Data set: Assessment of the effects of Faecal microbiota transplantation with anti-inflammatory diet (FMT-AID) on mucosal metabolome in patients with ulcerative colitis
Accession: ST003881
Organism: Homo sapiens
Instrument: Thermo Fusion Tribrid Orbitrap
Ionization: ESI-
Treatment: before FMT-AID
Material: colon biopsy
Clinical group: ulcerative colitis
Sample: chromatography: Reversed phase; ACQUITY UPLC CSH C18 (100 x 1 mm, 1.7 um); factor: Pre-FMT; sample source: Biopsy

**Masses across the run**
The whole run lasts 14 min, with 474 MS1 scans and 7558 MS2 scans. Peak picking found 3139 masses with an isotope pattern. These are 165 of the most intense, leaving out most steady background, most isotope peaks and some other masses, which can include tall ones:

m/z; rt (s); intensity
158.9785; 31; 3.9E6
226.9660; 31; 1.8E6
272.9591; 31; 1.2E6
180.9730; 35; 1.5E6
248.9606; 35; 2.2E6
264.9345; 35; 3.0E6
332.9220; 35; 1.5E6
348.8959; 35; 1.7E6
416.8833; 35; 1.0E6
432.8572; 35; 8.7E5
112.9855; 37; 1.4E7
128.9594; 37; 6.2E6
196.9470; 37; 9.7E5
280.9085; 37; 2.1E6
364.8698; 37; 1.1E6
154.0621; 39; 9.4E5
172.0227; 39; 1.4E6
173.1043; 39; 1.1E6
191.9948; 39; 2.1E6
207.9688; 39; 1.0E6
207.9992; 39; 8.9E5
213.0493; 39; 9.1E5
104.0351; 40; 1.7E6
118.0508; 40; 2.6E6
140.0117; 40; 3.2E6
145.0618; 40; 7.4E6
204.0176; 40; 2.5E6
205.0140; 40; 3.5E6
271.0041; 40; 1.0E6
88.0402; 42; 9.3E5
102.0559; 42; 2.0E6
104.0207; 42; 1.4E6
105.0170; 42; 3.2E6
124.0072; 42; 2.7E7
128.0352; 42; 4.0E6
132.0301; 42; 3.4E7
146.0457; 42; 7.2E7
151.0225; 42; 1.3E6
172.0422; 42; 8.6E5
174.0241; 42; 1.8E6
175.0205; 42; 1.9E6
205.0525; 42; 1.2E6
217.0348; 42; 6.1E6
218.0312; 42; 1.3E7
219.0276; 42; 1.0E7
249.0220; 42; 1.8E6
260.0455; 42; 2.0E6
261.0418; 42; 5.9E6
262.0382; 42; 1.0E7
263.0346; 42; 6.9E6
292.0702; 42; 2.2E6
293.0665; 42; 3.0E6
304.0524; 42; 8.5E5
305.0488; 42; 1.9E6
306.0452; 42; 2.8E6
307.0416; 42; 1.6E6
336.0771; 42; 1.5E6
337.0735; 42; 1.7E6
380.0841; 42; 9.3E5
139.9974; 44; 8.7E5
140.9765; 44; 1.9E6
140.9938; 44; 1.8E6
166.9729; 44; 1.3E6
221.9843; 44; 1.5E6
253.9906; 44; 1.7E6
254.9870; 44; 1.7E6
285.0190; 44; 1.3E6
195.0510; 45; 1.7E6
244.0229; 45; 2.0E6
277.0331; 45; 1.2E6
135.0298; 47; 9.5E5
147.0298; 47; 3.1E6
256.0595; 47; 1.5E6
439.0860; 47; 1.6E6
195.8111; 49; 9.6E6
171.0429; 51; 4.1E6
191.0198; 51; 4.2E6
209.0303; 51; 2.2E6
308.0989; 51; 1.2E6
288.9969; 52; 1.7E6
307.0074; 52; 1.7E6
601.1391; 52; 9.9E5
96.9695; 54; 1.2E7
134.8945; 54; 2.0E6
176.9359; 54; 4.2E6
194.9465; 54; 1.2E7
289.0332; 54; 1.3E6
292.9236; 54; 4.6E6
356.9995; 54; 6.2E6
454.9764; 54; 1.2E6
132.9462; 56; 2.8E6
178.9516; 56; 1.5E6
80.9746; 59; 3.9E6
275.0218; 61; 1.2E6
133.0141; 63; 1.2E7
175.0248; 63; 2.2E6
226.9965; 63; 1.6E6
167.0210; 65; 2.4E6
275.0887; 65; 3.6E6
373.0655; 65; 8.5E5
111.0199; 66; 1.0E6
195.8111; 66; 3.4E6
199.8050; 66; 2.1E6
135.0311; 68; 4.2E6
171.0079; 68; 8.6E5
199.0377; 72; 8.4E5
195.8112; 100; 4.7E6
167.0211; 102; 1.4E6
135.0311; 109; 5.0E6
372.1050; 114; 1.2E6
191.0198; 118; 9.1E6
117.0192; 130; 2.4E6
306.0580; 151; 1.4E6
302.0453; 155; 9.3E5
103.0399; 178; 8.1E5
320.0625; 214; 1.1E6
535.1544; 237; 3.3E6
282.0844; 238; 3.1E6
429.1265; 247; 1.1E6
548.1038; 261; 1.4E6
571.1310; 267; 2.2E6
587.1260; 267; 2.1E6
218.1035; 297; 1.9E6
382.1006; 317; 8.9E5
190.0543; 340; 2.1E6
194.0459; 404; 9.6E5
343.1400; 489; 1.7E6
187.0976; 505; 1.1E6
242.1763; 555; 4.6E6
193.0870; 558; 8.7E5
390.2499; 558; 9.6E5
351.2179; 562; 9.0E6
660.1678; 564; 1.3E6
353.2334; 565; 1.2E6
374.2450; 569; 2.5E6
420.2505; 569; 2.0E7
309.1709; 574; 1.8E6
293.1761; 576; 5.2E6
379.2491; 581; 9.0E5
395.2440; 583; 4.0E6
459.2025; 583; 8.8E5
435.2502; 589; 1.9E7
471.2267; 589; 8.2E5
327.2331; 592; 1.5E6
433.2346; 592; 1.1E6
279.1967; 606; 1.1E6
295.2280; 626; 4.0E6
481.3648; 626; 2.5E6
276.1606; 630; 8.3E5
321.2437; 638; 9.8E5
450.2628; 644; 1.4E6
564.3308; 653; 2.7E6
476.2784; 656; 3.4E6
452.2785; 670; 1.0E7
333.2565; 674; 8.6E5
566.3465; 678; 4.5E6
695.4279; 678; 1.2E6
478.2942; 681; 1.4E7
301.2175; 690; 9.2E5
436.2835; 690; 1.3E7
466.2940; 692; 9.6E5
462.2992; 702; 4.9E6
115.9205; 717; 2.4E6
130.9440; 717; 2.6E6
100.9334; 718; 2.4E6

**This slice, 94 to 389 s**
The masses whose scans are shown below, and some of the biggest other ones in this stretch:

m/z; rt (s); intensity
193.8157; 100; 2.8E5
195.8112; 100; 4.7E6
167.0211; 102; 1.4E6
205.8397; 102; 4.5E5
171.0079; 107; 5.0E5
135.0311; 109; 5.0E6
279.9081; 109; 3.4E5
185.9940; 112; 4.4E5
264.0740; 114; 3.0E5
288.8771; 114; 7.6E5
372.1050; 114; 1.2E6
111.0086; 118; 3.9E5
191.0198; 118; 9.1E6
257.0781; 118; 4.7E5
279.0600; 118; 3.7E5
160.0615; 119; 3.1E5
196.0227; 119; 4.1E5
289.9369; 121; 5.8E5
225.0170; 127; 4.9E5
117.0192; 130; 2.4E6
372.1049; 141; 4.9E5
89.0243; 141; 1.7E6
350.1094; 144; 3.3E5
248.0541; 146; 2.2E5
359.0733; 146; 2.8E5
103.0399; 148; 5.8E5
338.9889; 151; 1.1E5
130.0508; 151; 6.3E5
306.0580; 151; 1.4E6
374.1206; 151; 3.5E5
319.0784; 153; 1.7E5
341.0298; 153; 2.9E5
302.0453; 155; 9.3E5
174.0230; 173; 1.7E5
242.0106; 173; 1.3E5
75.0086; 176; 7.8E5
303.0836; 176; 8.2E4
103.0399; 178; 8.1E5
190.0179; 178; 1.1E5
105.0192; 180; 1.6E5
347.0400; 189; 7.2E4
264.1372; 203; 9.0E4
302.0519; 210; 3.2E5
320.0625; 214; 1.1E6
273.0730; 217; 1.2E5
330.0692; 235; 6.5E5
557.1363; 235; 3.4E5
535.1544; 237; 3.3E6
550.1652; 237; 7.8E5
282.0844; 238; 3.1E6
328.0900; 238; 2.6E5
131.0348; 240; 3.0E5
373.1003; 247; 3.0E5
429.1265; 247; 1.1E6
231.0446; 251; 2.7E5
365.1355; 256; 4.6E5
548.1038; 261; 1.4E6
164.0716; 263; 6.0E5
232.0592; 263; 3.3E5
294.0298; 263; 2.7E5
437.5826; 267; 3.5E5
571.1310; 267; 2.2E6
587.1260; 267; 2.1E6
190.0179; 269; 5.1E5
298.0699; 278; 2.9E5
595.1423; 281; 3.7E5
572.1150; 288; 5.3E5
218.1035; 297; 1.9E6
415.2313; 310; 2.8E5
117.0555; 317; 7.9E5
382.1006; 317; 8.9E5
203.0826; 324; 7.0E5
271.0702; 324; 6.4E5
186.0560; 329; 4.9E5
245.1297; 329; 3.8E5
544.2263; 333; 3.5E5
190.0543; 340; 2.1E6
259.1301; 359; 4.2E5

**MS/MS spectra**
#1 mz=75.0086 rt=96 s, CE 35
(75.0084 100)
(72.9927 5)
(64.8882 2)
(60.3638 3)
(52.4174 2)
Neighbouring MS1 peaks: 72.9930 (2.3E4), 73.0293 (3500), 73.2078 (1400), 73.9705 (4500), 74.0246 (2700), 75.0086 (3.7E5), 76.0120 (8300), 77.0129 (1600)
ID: The ion is C2H3O3-. A better scan would help confirm this.

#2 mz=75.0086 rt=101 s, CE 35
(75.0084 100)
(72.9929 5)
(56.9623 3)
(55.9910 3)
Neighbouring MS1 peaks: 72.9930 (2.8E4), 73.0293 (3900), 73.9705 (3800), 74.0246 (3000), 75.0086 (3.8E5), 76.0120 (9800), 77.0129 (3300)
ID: Ion formula probably C2H3O3-.

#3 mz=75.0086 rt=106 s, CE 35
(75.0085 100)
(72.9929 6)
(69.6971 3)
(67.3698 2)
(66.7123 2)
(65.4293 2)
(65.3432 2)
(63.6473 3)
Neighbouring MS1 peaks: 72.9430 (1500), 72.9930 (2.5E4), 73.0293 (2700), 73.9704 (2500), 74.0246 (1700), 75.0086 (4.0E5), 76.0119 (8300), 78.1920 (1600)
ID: The ion is C2H3O3-. A better scan would help confirm this.

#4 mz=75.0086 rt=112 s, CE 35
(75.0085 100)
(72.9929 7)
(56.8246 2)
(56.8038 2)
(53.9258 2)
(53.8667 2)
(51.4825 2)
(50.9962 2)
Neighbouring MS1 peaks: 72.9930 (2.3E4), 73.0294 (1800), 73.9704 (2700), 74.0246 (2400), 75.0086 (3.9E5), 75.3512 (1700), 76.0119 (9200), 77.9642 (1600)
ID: Ion formula probably C2H3O3-.

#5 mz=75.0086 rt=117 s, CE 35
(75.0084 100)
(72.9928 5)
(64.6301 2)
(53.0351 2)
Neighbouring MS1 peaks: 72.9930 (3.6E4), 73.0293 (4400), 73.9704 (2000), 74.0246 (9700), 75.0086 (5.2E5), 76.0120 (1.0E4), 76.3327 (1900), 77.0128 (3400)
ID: The ion is C2H3O3-. A better scan would help confirm this.

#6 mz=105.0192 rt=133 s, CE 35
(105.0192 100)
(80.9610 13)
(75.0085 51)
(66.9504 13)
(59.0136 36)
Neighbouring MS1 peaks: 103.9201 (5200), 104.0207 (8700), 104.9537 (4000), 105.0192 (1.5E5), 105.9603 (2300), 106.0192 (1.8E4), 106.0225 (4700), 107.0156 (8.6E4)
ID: The ion is C3H5O4-.
Fragment ions:
m/z 59.0136 C2H3O2- (CH2O2 lost)
m/z 75.0085 C2H3O3- (CH2O lost)
m/z 105.0192 precursor

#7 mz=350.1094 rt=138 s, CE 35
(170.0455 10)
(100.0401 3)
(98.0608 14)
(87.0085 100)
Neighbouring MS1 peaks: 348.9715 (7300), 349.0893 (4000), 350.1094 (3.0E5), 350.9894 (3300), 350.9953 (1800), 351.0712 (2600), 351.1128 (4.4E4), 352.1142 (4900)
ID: C13H20NO10-; most likely C13H21NO10 as [M-H]-. No structure assigned. Class: Organooxygen compounds.
Fragment ions:
m/z 87.0085 C3H3O3-
m/z 98.0608 C5H8NO-
m/z 170.0455 C7H8NO4-
Chance of each structure for C13H21NO10 [M-H]-:
N-Acetyl-9-O-acetylneuraminic acid, CC(=O)NC1C(O)CC(O)(C(=O)O)OC1C(O)C(O)COC(C)=O 0.47
7-O-Acetyl-N-acetylneuraminic acid, CC(=O)NC1C(O)CC(O)(C(=O)O)OC1C(OC(C)=O)C(O)CO 0.10
CC(=O)NC(C(O)CC(=O)C(=O)O)C(O)C(O)C(O)COC(C)=O 0.05
CC(=O)NC1C(O)CC(O)(C(=O)O)OC1C(O)C(CO)OC(C)=O 0.04
CC(=O)NC1C(OC(C)=O)CC(O)(C(=O)O)OC1C(O)C(O)CO 0.03
something else 0.31

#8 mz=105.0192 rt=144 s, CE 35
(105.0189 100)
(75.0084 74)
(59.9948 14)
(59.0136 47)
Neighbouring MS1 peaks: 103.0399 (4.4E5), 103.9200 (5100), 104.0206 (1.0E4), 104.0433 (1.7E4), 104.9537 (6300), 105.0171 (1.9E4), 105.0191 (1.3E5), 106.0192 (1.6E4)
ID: The ion is C3H5O4-.
Fragment ions:
m/z 59.0136 C2H3O2- (CH2O2 lost)
m/z 75.0084 C2H3O3- (CH2O lost)
m/z 105.0189 precursor

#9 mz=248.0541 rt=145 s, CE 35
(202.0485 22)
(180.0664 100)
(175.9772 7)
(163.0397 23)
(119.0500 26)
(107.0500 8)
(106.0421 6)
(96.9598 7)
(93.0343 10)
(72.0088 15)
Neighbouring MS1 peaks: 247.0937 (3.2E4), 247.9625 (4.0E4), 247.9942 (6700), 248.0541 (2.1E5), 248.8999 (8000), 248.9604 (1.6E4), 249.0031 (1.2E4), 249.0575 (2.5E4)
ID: The ion is C10H11NNaO5-. This ion alone may not settle the call.
Fragment ions:
m/z 72.0088 C2H2NO2-
m/z 93.0343 C6H5O-
m/z 107.0500 C7H7O-
m/z 119.0500 C8H7O-
m/z 163.0397 C9H7O3- (CH4NNaO2 lost)
m/z 180.0664 C9H10NO3- (CHNaO2 lost)
m/z 202.0485 C9H9NNaO3- (CH2O2 lost)

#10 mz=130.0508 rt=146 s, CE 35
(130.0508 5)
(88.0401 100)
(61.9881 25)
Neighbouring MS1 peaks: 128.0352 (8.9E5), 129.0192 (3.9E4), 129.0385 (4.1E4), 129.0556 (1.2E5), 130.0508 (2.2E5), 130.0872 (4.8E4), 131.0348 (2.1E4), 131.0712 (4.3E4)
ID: The ion is C5H8NO3-.
Fragment ions:
m/z 88.0401 C3H6NO2- (C2H2O lost)
m/z 130.0508 precursor

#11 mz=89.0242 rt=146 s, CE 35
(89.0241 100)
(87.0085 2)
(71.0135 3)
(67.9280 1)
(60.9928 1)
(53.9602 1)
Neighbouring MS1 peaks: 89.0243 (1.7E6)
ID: C3H5O3-; most likely C3H6O3 as [M-H]-. No structure assigned.
Fragment ions:
m/z 60.9928 CHO3- (C2H4 lost)
m/z 71.0135 C3H3O2- (H2O lost)
m/z 89.0241 precursor
Chance of each structure for C3H6O3 [M-H]-:
Dihydroxyacetone, O=C(CO)CO 0.34
Lactic acid, CC(O)C(=O)O 0.06
something else 0.60

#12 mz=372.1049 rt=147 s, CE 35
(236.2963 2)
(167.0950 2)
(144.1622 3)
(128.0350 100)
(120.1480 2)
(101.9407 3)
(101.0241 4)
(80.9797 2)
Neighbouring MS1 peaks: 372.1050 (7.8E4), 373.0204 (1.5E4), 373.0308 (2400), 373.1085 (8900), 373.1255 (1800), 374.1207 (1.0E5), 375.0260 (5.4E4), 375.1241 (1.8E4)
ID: Formula only (level 4): C14H19N3O9, [M-H]-.
Fragment ions:
m/z 101.0241 C4H5O3-
m/z 128.0350 C5H6NO3-

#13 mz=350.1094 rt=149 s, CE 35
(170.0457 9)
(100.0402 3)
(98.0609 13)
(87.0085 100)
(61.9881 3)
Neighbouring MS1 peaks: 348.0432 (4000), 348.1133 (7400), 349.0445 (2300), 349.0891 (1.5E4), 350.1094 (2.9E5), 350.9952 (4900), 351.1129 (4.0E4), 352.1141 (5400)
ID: C13H20NO10-; most likely C13H21NO10 as [M-H]-. No structure assigned. Class: Organooxygen compounds.
Fragment ions:
m/z 87.0085 C3H3O3-
m/z 98.0609 C5H8NO-
m/z 170.0457 C7H8NO4-
Chance of each structure for C13H21NO10 [M-H]-:
N-Acetyl-9-O-acetylneuraminic acid, CC(=O)NC1C(O)CC(O)(C(=O)O)OC1C(O)C(O)COC(C)=O 0.47
7-O-Acetyl-N-acetylneuraminic acid, CC(=O)NC1C(O)CC(O)(C(=O)O)OC1C(OC(C)=O)C(O)CO 0.10
CC(=O)NC(C(O)CC(=O)C(=O)O)C(O)C(O)C(O)COC(C)=O 0.05
CC(=O)NC1C(O)CC(O)(C(=O)O)OC1C(O)C(CO)OC(C)=O 0.04
CC(=O)NC1C(OC(C)=O)CC(O)(C(=O)O)OC1C(O)C(O)CO 0.03
something else 0.31

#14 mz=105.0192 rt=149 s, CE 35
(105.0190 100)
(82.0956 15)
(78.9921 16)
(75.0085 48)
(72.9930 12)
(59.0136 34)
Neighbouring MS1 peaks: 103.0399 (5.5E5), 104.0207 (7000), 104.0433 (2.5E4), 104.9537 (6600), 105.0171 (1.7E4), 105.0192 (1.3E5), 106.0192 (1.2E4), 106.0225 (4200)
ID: The ion is C3H5O4-.
Fragment ions:
m/z 59.0136 C2H3O2- (CH2O2 lost)
m/z 72.9930 C2HO3- (CH4O lost)
m/z 75.0085 C2H3O3- (CH2O lost)
m/z 105.0190 precursor

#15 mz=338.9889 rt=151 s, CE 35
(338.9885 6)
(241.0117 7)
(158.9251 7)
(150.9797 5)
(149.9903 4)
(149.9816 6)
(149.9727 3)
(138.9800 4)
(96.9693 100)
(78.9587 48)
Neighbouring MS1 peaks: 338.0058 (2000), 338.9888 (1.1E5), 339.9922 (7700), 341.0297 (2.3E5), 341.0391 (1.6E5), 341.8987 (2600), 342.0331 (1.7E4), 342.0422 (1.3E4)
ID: C6H13O12P2-; most likely C6H14O12P2 as [M-H]-. No structure assigned. Class: Organooxygen compounds.
Fragment ions:
m/z 78.9587 O3P-
m/z 96.9693 H2O4P-
m/z 138.9800 C2H4O5P-
m/z 150.9797 C3H4O5P-
m/z 241.0117 C6H10O8P- (H3PO4 lost)
m/z 338.9885 precursor

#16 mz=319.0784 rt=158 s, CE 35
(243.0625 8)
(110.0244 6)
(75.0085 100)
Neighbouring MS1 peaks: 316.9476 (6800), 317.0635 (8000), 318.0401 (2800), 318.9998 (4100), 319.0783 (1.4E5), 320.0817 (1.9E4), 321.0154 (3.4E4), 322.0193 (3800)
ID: Ion formula probably C11H15N2O9-.
Fragment ions:
m/z 75.0085 C2H3O3-
m/z 110.0244 C5H4NO2-
m/z 243.0625 C9H11N2O6- (C2H4O3 lost)

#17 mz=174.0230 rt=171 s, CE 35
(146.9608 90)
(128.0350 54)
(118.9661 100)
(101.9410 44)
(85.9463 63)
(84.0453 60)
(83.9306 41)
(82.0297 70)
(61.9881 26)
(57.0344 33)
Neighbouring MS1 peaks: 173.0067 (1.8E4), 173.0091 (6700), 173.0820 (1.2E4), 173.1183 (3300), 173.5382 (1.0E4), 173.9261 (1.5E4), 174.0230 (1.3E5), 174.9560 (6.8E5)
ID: Likely inorganic or metal-containing ion.

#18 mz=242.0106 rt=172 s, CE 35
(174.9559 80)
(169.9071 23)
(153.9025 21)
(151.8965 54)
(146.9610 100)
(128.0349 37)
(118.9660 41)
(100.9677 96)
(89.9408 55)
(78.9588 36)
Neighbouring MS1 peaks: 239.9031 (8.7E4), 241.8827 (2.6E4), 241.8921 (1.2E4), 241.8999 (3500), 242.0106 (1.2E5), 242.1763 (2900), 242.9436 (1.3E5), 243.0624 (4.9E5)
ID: Likely inorganic or metal-containing ion.

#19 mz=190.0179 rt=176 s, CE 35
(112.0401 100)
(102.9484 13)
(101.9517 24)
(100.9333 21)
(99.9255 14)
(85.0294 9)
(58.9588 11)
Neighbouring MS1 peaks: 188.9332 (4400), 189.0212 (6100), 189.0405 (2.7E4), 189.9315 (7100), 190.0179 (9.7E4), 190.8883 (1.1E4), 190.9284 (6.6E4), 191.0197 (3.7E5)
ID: Unknown.

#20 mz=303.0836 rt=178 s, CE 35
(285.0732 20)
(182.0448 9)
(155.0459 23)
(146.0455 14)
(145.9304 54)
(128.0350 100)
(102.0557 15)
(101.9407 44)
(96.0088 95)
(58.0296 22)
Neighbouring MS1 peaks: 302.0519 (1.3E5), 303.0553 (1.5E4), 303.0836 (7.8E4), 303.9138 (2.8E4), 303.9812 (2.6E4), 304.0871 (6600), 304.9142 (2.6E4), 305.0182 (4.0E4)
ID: The ion is C11H15N2O8-. Class: Carboxylic acids and derivatives.
Fragment ions:
m/z 58.0296 C2H4NO-
m/z 96.0088 C4H2NO2-
m/z 102.0557 C4H8NO2-
m/z 128.0350 C5H6NO3-
m/z 146.0455 C5H8NO4-
m/z 155.0459 C6H7N2O3-
m/z 182.0448 C8H8NO4-
m/z 285.0732 C11H13N2O7- (H2O lost)

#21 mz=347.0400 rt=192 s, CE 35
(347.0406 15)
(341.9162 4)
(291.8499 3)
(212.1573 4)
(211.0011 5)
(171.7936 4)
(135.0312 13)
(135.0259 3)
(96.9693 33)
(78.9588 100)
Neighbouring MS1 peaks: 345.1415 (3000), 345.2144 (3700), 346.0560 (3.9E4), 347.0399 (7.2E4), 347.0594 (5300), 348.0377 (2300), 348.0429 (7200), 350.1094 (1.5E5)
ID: Likely Inosine-5'-monophosphate, O=c1nc[nH]c2c1ncn2C1OC(COP(=O)(O)O)C(O)C1O (C10H13N4O8P, [M-H]-). Class: Purine nucleotides.
Fragment ions:
m/z 78.9588 O3P- metaphosphate
m/z 96.9693 H2O4P- dihydrogen phosphate
m/z 135.0312 C5H3N4O-
m/z 211.0011 C5H8O7P-
m/z 347.0406 precursor
Chance of each structure for C10H13N4O8P [M-H]-:
Inosine-5'-monophosphate, O=c1nc[nH]c2c1ncn2C1OC(COP(=O)(O)O)C(O)C1O 0.89
something else 0.11

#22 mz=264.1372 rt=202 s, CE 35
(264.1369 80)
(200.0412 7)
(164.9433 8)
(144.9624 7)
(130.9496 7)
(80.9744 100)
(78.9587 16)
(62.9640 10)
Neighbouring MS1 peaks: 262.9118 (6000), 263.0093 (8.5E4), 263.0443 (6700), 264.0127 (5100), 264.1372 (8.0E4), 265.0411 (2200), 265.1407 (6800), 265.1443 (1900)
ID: C11H23NO4P-; most likely C11H24NO4P as [M-H]-. No structure assigned.
Fragment ions:
m/z 78.9587 O3P-
m/z 80.9744 H2O3P-
m/z 264.1369 precursor
Chance of each structure for C11H24NO4P [M-H]-:
CCCCCCCCCCNC(=O)P(=O)(O)O (in silico) 0.14
something else 0.86

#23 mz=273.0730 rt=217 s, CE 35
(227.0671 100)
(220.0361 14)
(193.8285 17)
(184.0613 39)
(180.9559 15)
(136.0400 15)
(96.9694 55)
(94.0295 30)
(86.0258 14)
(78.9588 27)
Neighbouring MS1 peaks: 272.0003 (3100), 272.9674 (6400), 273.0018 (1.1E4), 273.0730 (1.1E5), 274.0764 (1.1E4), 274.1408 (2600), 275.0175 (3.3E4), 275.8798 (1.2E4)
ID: The ion is C10H13N2O7-. Class: Pyrimidine nucleosides.
Fragment ions:
m/z 94.0295 C5H4NO-
m/z 136.0400 C7H6NO2-
m/z 184.0613 C8H10NO4- (C2H3NO3 lost)
m/z 227.0671 C9H11N2O5- (CH2O2 lost)

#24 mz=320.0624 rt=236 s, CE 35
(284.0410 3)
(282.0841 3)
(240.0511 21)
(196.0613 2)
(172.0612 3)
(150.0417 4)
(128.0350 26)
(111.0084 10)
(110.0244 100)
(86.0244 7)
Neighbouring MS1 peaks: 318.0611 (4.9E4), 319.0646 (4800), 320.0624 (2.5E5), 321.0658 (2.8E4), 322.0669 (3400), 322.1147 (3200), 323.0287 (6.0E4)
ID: C11H14NO10-; most likely C11H15NO10 as [M-H]-. No structure assigned. Class: Carboxylic acids and derivatives.
Fragment ions:
m/z 86.0244 C3H4NO2-
m/z 110.0244 C5H4NO2-
m/z 111.0084 C5H3O3-
m/z 128.0350 C5H6NO3-
m/z 240.0511 C10H10NO6- (CH4O4 lost)
Chance of each structure for C11H15NO10 [M-H]-:
O=C(O)CCC(NC(=O)CC(O)(CC(=O)O)C(=O)O)C(=O)O 0.47
O=C(O)CCC(NC(=O)C(O)(CC(=O)O)CC(=O)O)C(=O)O 0.30
something else 0.23

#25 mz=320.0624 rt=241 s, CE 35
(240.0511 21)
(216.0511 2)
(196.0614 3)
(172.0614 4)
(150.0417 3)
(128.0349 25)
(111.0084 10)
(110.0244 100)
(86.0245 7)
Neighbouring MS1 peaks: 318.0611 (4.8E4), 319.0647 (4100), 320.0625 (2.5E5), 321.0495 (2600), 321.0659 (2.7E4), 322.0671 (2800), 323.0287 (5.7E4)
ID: C11H14NO10-; most likely C11H15NO10 as [M-H]-. No structure assigned. Class: Carboxylic acids and derivatives.
Fragment ions:
m/z 86.0245 C3H4NO2-
m/z 110.0244 C5H4NO2-
m/z 111.0084 C5H3O3-
m/z 128.0349 C5H6NO3-
m/z 240.0511 C10H10NO6- (CH4O4 lost)
Chance of each structure for C11H15NO10 [M-H]-:
O=C(O)CCC(NC(=O)CC(O)(CC(=O)O)C(=O)O)C(=O)O 0.47
O=C(O)CCC(NC(=O)C(O)(CC(=O)O)CC(=O)O)C(=O)O 0.30
something else 0.23

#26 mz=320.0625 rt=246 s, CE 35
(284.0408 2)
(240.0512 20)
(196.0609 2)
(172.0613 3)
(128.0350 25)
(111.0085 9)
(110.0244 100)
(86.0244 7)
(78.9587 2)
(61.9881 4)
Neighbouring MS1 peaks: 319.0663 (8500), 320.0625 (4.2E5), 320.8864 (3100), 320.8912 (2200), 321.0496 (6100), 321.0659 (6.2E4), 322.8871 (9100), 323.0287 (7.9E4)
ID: C11H14NO10-; most likely C11H15NO10 as [M-H]-. No structure assigned. Class: Carboxylic acids and derivatives.
Fragment ions:
m/z 86.0244 C3H4NO2-
m/z 110.0244 C5H4NO2-
m/z 111.0085 C5H3O3-
m/z 128.0350 C5H6NO3-
m/z 240.0512 C10H10NO6- (CH4O4 lost)
Chance of each structure for C11H15NO10 [M-H]-:
O=C(O)CCC(NC(=O)CC(O)(CC(=O)O)C(=O)O)C(=O)O 0.47
O=C(O)CCC(NC(=O)C(O)(CC(=O)O)CC(=O)O)C(=O)O 0.30
something else 0.23

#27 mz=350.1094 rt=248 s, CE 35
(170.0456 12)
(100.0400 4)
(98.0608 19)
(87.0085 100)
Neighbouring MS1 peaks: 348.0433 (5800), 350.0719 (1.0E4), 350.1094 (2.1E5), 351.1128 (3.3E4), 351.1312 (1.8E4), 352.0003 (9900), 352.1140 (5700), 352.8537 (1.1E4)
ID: C13H20NO10-; most likely C13H21NO10 as [M-H]-. No structure assigned. Class: Organooxygen compounds.
Fragment ions:
m/z 87.0085 C3H3O3-
m/z 98.0608 C5H8NO-
m/z 170.0456 C7H8NO4-
Chance of each structure for C13H21NO10 [M-H]-:
N-Acetyl-9-O-acetylneuraminic acid, CC(=O)NC1C(O)CC(O)(C(=O)O)OC1C(O)C(O)COC(C)=O 0.47
7-O-Acetyl-N-acetylneuraminic acid, CC(=O)NC1C(O)CC(O)(C(=O)O)OC1C(OC(C)=O)C(O)CO 0.10
CC(=O)NC(C(O)CC(=O)C(=O)O)C(O)C(O)C(O)COC(C)=O 0.05
CC(=O)NC1C(O)CC(O)(C(=O)O)OC1C(O)C(CO)OC(C)=O 0.04
CC(=O)NC1C(OC(C)=O)CC(O)(C(=O)O)OC1C(O)C(O)CO 0.03
something else 0.31

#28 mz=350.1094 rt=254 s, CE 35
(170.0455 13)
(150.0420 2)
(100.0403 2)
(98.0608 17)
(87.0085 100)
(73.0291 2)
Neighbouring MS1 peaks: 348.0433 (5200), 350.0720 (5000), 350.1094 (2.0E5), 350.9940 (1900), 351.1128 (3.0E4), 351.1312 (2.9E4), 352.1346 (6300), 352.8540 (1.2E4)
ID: C13H20NO10-; most likely C13H21NO10 as [M-H]-. No structure assigned. Class: Organooxygen compounds.
Fragment ions:
m/z 87.0085 C3H3O3-
m/z 98.0608 C5H8NO-
m/z 170.0455 C7H8NO4-
Chance of each structure for C13H21NO10 [M-H]-:
N-Acetyl-9-O-acetylneuraminic acid, CC(=O)NC1C(O)CC(O)(C(=O)O)OC1C(O)C(O)COC(C)=O 0.47
7-O-Acetyl-N-acetylneuraminic acid, CC(=O)NC1C(O)CC(O)(C(=O)O)OC1C(OC(C)=O)C(O)CO 0.10
CC(=O)NC(C(O)CC(=O)C(=O)O)C(O)C(O)C(O)COC(C)=O 0.05
CC(=O)NC1C(O)CC(O)(C(=O)O)OC1C(O)C(CO)OC(C)=O 0.04
CC(=O)NC1C(OC(C)=O)CC(O)(C(=O)O)OC1C(O)C(O)CO 0.03
something else 0.31

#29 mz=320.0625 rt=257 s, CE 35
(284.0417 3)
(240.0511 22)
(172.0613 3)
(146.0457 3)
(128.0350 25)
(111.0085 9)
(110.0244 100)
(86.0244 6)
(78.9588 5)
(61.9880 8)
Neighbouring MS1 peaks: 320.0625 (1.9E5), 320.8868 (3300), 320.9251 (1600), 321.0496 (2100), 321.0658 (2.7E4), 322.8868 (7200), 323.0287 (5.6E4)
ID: C11H14NO10-; most likely C11H15NO10 as [M-H]-. No structure assigned. Class: Carboxylic acids and derivatives.
Fragment ions:
m/z 86.0244 C3H4NO2-
m/z 110.0244 C5H4NO2-
m/z 111.0085 C5H3O3-
m/z 128.0350 C5H6NO3-
m/z 240.0511 C10H10NO6- (CH4O4 lost)
Chance of each structure for C11H15NO10 [M-H]-:
O=C(O)CCC(NC(=O)CC(O)(CC(=O)O)C(=O)O)C(=O)O 0.47
O=C(O)CCC(NC(=O)C(O)(CC(=O)O)CC(=O)O)C(=O)O 0.30
something else 0.23

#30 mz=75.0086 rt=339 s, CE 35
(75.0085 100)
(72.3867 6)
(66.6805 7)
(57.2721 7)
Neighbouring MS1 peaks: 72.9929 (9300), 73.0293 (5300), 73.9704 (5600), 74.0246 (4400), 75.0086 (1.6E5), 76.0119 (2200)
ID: The ion is C2H3O3-. A better scan would help confirm this.

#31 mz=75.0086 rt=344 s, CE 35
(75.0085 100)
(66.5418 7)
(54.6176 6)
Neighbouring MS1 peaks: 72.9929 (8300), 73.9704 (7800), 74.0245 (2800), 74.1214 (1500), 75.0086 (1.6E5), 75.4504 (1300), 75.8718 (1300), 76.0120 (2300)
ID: The ion is C2H3O3-. A better scan would help confirm this.

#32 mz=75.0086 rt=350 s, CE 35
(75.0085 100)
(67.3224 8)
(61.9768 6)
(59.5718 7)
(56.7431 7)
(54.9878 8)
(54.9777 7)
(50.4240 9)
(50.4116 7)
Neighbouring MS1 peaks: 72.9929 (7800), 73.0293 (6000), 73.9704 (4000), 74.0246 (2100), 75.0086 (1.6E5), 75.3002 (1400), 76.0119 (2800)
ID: The ion is C2H3O3-. A better scan would help confirm this.

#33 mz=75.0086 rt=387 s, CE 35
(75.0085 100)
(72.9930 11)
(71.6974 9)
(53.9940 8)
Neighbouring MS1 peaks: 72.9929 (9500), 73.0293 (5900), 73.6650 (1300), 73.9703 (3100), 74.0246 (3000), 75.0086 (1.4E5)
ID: The ion is C2H3O3-. A better scan would help confirm this.

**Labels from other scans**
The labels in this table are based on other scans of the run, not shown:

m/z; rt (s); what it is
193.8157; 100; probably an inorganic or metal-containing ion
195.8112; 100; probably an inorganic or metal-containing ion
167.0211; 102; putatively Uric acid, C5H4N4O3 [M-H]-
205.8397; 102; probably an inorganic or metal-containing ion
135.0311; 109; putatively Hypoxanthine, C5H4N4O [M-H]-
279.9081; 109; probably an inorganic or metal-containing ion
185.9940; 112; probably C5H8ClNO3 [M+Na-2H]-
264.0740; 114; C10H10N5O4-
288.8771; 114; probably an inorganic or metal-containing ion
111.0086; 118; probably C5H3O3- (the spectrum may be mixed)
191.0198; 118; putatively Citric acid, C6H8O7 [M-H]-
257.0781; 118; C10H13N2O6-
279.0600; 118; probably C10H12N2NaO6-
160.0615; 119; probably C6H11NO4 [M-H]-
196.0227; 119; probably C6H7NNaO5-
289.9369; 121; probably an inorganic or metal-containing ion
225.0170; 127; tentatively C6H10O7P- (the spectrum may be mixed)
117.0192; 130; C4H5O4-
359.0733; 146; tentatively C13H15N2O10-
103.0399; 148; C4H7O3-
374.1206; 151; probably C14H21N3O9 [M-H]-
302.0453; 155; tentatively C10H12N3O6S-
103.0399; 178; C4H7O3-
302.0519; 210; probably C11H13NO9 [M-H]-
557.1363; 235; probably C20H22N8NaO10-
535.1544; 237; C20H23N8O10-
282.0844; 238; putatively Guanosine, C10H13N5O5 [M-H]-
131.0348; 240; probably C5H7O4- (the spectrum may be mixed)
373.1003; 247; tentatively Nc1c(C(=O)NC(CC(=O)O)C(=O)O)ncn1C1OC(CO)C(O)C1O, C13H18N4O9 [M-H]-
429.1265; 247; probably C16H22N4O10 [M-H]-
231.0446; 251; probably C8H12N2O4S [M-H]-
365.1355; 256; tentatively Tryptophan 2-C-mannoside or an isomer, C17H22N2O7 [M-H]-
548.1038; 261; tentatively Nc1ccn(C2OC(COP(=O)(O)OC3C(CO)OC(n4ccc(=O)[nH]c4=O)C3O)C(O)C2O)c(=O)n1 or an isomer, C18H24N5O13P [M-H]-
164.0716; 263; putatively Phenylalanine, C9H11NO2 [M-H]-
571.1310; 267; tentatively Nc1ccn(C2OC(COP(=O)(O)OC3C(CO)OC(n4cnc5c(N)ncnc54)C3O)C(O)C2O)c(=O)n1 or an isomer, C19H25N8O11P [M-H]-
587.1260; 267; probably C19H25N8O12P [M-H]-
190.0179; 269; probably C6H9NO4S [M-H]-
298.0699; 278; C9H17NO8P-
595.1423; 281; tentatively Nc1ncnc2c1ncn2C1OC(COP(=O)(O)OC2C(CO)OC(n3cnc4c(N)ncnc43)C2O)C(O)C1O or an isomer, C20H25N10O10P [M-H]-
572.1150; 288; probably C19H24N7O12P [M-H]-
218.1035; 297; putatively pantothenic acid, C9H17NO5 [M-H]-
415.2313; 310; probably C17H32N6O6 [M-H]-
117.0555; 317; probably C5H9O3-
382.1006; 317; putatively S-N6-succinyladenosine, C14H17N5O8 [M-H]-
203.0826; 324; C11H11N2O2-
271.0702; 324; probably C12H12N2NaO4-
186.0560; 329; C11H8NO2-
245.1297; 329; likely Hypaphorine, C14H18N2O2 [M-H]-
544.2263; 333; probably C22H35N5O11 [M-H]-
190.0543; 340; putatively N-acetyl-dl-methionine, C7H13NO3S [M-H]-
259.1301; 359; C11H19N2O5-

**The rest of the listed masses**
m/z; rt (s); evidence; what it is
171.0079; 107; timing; probably [M+Cl]- of the molecule that gives 135.0311 (putatively Hypoxanthine)
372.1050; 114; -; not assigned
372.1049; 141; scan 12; probably C14H19N3O9 [M-H]-
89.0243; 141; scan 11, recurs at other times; probably C3H6O3 [M-H]- (perhaps background, or a peak's tail)
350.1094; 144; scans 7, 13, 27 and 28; probably C13H21NO10 [M-H]-
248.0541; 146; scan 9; probably C10H11NNaO5-
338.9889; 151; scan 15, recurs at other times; probably C6H14O12P2 [M-H]- (perhaps background, or a peak's tail)
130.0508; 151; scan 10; C5H8NO3-
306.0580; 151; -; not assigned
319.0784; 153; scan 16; tentatively C11H15N2O9-
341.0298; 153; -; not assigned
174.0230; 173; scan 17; probably an inorganic or metal-containing ion
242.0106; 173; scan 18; probably an inorganic or metal-containing ion
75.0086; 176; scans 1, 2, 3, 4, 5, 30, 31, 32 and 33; probably C2H3O3-
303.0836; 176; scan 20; C11H15N2O8-
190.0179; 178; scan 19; not assigned
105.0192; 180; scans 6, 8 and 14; C3H5O4-
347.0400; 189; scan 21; likely Inosine-5'-monophosphate, C10H13N4O8P [M-H]-
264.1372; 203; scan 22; probably C11H24NO4P [M-H]-
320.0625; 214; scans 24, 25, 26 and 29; probably C11H15NO10 [M-H]-
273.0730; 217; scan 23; C10H13N2O7-
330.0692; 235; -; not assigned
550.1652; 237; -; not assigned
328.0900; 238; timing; probably [M+HCOO]- of the molecule that gives 282.0844 (putatively Guanosine)
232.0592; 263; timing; probably [M-H+HCOONa]- of the molecule that gives 164.0716 (putatively Phenylalanine)
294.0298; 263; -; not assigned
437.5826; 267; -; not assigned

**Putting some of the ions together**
- At 109 s, 2 masses probably come from one molecule, putatively Hypoxanthine (C5H4N4O): 135.0311 [M-H]- and 171.0079 [M+Cl]-.
- At 238 s, 2 masses probably come from one molecule, putatively Guanosine (C10H13N5O5): 282.0844 [M-H]- and 328.0900 [M+HCOO]-.
- At 263 s, 2 masses probably come from one molecule, putatively Phenylalanine (C9H11NO2): 164.0716 [M-H]- and 232.0592 [M-H+HCOONa]-.